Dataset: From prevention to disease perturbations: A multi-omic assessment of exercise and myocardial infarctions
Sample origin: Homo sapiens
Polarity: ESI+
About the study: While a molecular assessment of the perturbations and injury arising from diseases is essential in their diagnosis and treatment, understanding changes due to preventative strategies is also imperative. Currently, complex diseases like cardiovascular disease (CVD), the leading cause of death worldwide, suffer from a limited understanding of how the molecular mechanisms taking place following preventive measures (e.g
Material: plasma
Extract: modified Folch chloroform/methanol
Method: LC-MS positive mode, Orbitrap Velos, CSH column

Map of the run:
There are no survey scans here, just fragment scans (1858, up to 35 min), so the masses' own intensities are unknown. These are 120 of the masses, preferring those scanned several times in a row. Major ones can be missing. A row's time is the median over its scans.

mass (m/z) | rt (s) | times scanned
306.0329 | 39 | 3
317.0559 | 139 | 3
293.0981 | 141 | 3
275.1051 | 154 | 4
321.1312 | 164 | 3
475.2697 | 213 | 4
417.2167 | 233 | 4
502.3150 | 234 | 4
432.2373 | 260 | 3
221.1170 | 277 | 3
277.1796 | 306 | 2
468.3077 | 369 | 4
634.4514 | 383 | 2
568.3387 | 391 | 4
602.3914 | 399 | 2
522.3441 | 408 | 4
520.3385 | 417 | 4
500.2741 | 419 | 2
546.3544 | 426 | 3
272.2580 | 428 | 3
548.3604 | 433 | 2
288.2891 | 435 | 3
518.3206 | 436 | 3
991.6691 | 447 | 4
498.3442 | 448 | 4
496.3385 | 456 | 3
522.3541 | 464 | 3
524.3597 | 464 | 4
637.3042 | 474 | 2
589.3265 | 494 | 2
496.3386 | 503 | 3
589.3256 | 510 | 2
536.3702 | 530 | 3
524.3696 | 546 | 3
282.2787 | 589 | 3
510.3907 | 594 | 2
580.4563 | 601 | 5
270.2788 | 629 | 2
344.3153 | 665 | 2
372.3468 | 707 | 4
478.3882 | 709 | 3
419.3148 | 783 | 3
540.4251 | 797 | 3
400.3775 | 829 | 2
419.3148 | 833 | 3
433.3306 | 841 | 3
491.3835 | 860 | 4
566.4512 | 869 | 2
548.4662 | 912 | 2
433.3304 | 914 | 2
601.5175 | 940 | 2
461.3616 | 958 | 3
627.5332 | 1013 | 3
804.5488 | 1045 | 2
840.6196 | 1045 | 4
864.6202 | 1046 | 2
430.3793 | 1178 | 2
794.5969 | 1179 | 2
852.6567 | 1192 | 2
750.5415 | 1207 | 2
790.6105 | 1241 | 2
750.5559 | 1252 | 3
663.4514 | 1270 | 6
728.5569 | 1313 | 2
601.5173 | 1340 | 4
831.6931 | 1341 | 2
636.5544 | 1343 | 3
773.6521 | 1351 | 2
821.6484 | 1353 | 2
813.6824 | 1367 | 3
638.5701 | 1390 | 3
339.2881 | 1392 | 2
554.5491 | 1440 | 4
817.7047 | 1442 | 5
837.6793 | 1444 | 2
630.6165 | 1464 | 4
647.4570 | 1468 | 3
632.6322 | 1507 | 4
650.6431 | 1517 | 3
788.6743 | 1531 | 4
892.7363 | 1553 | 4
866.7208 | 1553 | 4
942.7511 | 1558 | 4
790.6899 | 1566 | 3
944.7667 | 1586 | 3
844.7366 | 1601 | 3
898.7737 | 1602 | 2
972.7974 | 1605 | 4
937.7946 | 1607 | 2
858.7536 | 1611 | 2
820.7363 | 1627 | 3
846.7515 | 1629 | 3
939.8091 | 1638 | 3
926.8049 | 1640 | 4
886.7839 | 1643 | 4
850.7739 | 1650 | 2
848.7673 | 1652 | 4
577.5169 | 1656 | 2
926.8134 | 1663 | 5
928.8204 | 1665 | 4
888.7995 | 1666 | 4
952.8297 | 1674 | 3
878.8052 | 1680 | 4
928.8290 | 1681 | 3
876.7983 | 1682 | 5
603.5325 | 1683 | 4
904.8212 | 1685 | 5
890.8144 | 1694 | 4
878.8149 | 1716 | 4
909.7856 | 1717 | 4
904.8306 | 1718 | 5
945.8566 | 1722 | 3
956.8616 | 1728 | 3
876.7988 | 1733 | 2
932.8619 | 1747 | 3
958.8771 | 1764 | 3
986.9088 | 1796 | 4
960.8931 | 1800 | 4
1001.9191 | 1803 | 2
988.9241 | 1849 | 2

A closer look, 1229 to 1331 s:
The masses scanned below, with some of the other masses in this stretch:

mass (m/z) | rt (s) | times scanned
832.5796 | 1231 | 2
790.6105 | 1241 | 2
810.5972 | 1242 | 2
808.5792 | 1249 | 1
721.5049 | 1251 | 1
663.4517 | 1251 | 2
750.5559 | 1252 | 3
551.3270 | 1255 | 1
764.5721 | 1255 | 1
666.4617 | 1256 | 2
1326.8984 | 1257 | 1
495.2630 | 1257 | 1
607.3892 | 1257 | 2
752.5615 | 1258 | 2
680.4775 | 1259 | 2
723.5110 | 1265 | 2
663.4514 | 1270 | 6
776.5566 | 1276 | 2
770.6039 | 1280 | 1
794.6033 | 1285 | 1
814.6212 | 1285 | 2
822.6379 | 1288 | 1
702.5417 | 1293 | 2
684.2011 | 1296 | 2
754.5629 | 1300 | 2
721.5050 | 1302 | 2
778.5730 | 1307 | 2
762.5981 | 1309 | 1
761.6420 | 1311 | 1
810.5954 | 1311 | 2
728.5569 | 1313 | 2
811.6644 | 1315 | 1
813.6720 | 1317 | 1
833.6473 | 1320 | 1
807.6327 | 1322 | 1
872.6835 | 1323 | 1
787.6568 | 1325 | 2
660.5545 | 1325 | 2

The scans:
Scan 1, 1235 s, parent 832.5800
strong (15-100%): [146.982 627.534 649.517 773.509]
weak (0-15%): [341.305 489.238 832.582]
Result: A weak lead: PC 38:4, C46H84NO8P, [M+Na]+.
Annotated peaks: 832.582: C46H84NNaO8P+ (precursor); 773.509: C43H75NaO8P+ (C3H9N lost); 489.238: C25H39NaO6P+; 341.305: C21H41O3+; 146.982: C2H5NaO4P+

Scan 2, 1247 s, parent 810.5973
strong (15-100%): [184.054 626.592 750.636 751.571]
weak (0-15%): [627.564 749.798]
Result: The ion is C46H85NO8P+. Much of the strong signal is not assigned to this ion.

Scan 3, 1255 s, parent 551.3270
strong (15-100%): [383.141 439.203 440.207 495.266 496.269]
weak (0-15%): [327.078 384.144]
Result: C34H48O4P+; most likely C34H47O4P as [M+H]+. No structure assigned.
Annotated peaks: 495.266: C30H40O4P+ (C4H8 lost); 439.203: C26H32O4P+; 383.141: C22H24O4P+; 327.078: C18H16O4P+
Structure candidates for C34H47O4P [M+H]+, most likely first: bis(2,4-ditert-butylphenyl) phenyl phosphate, CC(C)(C)c1ccc(OP(=O)(Oc2ccccc2)Oc2ccc(C(C)(C)C)cc2C(C)(C)C)c(C(C)(C)C)c1 0.28; CC(C)(C)c1ccc(OP(=O)(Oc2ccc(C(C)(C)C)cc2)Oc2ccc(C(C)(C)C)cc2C(C)(C)C)cc1 (in silico) 0.03; not listed 0.69

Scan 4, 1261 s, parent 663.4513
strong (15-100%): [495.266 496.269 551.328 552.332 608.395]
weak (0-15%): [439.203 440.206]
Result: Likely Tris(2,4-di-tert-butylphenyl)phosphate, CC(C)(C)c1ccc(OP(=O)(Oc2ccc(C(C)(C)C)cc2C(C)(C)C)Oc2ccc(C(C)(C)C)cc2C(C)(C)C)c(C(C)(C)C)c1 (C42H63O4P, [M+H]+).

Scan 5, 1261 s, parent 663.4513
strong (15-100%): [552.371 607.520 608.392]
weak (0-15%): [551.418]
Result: The ion is C42H64O4P+. This scan alone may not settle the call. Much of the strong signal is not assigned to this ion.

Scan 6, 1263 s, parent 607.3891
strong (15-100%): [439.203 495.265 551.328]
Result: C38H56O4P+; most likely C38H55O4P as [M+H]+. No structure assigned. Likely class: Organic phosphoric acids and derivatives.
Annotated peaks: 551.328: C34H48O4P+ (C4H8 lost); 495.265: C30H40O4P+; 439.203: C26H32O4P+
Structure candidates for C38H55O4P [M+H]+, most likely first: CC(C)(C)c1ccc(OP(=O)(Oc2ccc(C(C)(C)C)cc2C(C)(C)C)Oc2ccc(C(C)(C)C)cc2C(C)(C)C)cc1 (in silico) 0.16; (2-tert-butylphenyl) bis(2,4-ditert-butylphenyl) phosphate, CC(C)(C)c1ccc(OP(=O)(Oc2ccccc2C(C)(C)C)Oc2ccc(C(C)(C)C)cc2C(C)(C)C)c(C(C)(C)C)c1 0.04; not listed 0.80

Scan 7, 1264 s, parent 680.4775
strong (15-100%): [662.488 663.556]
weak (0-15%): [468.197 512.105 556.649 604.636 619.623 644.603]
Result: Tentative composition C42H67NO4P+. This ion alone may not settle the call. Much of the strong signal is not assigned to this ion.

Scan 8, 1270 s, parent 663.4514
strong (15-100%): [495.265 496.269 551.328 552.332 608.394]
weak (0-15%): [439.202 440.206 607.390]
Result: Likely Tris(2,4-di-tert-butylphenyl)phosphate, CC(C)(C)c1ccc(OP(=O)(Oc2ccc(C(C)(C)C)cc2C(C)(C)C)Oc2ccc(C(C)(C)C)cc2C(C)(C)C)c(C(C)(C)C)c1 (C42H63O4P, [M+H]+).

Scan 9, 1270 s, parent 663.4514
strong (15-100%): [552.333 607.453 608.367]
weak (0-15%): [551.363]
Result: The ion is C42H64O4P+. This scan alone may not settle the call. Much of the strong signal is not assigned to this ion.

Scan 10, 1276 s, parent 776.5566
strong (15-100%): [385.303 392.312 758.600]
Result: The ion is C45H79NO7P+. This scan alone may not settle the call.

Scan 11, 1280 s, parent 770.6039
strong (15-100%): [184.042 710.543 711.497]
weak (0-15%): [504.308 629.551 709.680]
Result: Tentative composition C44H85NO7P+. This scan alone may not settle the call.

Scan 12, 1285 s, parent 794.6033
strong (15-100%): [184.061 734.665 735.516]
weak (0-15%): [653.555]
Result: Tentative composition C46H85NO7P+.

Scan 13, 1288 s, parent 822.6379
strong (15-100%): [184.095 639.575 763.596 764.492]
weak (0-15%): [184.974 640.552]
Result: Tentative composition C48H89NO7P+. This scan alone may not settle the call.

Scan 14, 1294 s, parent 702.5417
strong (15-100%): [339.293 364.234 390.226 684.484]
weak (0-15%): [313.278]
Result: Tentative composition C39H77NO7P+.

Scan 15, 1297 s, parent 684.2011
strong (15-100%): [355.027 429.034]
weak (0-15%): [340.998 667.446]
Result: Likely siloxane background ion. This scan alone may not settle the call.

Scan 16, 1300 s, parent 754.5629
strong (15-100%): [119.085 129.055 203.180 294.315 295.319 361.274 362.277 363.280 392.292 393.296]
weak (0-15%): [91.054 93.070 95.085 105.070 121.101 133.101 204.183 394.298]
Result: Fragments with one fitting formula: 133.101 C10H13+, 129.055 C6H9O3+, 121.101 C9H13+, 119.085 C9H11+, 105.070 C8H9+, 95.085 C7H11+, 93.070 C7H9+, 91.054 C7H7+. No confident formula. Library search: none.

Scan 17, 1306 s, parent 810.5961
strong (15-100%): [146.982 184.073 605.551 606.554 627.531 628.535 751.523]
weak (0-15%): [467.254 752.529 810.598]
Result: The ion is C44H86NNaO8P+. This scan alone may not settle the call.
Annotated peaks: 810.598: C44H86NNaO8P+ (precursor); 751.523: C41H77NaO8P+ (C3H9N lost); 605.551: C39H73O4+; 467.254: C23H41NaO6P+; 146.982: C2H5NaO4P+

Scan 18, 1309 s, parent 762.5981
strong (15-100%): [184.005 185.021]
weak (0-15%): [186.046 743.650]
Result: Tentative composition C42H85NO8P+.

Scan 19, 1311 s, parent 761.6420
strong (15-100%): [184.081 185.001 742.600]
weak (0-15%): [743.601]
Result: Tentative composition C43H88N2O6P+. What was isolated is the M+2 isotope of that ion.

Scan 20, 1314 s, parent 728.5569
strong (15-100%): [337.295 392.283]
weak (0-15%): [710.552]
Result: Tentative composition C41H79NO7P+. Likely class: Glycerophospholipids.

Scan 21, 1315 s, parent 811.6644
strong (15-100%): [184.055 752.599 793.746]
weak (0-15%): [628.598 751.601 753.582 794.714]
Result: Tentative composition C47H92N2O6P+. This scan alone may not settle the call. Much of the strong signal is not assigned to this ion.

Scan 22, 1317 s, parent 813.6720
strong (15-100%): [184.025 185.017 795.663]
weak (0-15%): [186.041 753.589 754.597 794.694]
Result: Tentative composition C47H92N2O6P+. What was isolated is the M+2 isotope of that ion.

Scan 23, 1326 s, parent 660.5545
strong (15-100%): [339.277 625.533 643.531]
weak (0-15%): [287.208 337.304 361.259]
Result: Tentative composition C41H74NO5+.
Annotated peaks: 643.531: C41H71O5+ (NH3 lost)

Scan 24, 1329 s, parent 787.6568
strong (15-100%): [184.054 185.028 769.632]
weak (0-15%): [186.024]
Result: Tentative composition C45H90N2O6P+. What was isolated is the M+2 isotope of that ion.

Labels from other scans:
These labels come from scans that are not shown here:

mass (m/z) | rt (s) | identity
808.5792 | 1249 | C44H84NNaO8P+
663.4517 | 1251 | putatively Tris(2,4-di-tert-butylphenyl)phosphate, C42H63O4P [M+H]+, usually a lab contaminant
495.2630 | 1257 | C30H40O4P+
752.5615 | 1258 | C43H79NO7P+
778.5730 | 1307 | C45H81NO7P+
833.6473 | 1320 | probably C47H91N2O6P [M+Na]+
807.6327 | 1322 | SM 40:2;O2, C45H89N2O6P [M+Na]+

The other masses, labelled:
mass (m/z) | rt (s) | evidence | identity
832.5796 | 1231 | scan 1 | tentatively PC 38:4, C46H84NO8P [M+Na]+
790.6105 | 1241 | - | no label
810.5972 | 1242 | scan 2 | probably C46H85NO8P+ (the spectrum may be mixed)
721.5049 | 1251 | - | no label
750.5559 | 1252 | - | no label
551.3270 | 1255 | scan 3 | probably C34H47O4P [M+H]+
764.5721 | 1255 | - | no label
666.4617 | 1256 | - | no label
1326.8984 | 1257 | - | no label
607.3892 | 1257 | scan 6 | probably C38H55O4P [M+H]+
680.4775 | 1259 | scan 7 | tentatively C42H67NO4P+ (the spectrum may be mixed)
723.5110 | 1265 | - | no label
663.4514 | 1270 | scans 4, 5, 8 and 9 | likely Tris(2,4-di-tert-butylphenyl)phosphate, C42H63O4P [M+H]+, usually a lab contaminant
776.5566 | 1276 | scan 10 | probably C45H79NO7P+
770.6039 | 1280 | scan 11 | tentatively C44H85NO7P+
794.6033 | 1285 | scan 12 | tentatively C46H85NO7P+
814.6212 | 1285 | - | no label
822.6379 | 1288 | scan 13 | tentatively C48H89NO7P+
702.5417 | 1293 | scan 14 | tentatively C39H77NO7P+
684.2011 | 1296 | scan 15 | probably a siloxane background ion
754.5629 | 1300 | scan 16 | no label
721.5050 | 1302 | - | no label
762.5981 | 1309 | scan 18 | tentatively C42H85NO8P+
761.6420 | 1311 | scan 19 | perhaps an isotope peak of C43H88N2O6P+
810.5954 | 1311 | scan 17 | probably C44H86NNaO8P+
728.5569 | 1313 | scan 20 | tentatively C41H79NO7P+
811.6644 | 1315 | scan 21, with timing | probably [M+H]+ of the molecule that gives 833.6473 (C47H91N2O6P)
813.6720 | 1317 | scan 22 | perhaps an isotope peak of C47H92N2O6P+
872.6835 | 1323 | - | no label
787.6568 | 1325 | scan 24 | perhaps an isotope peak of C45H90N2O6P+
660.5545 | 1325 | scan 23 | tentatively C41H74NO5+

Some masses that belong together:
- At 1320 s, 2 masses probably come from one molecule, C47H91N2O6P: 833.6473 [M+Na]+ and 811.6644 [M+H]+.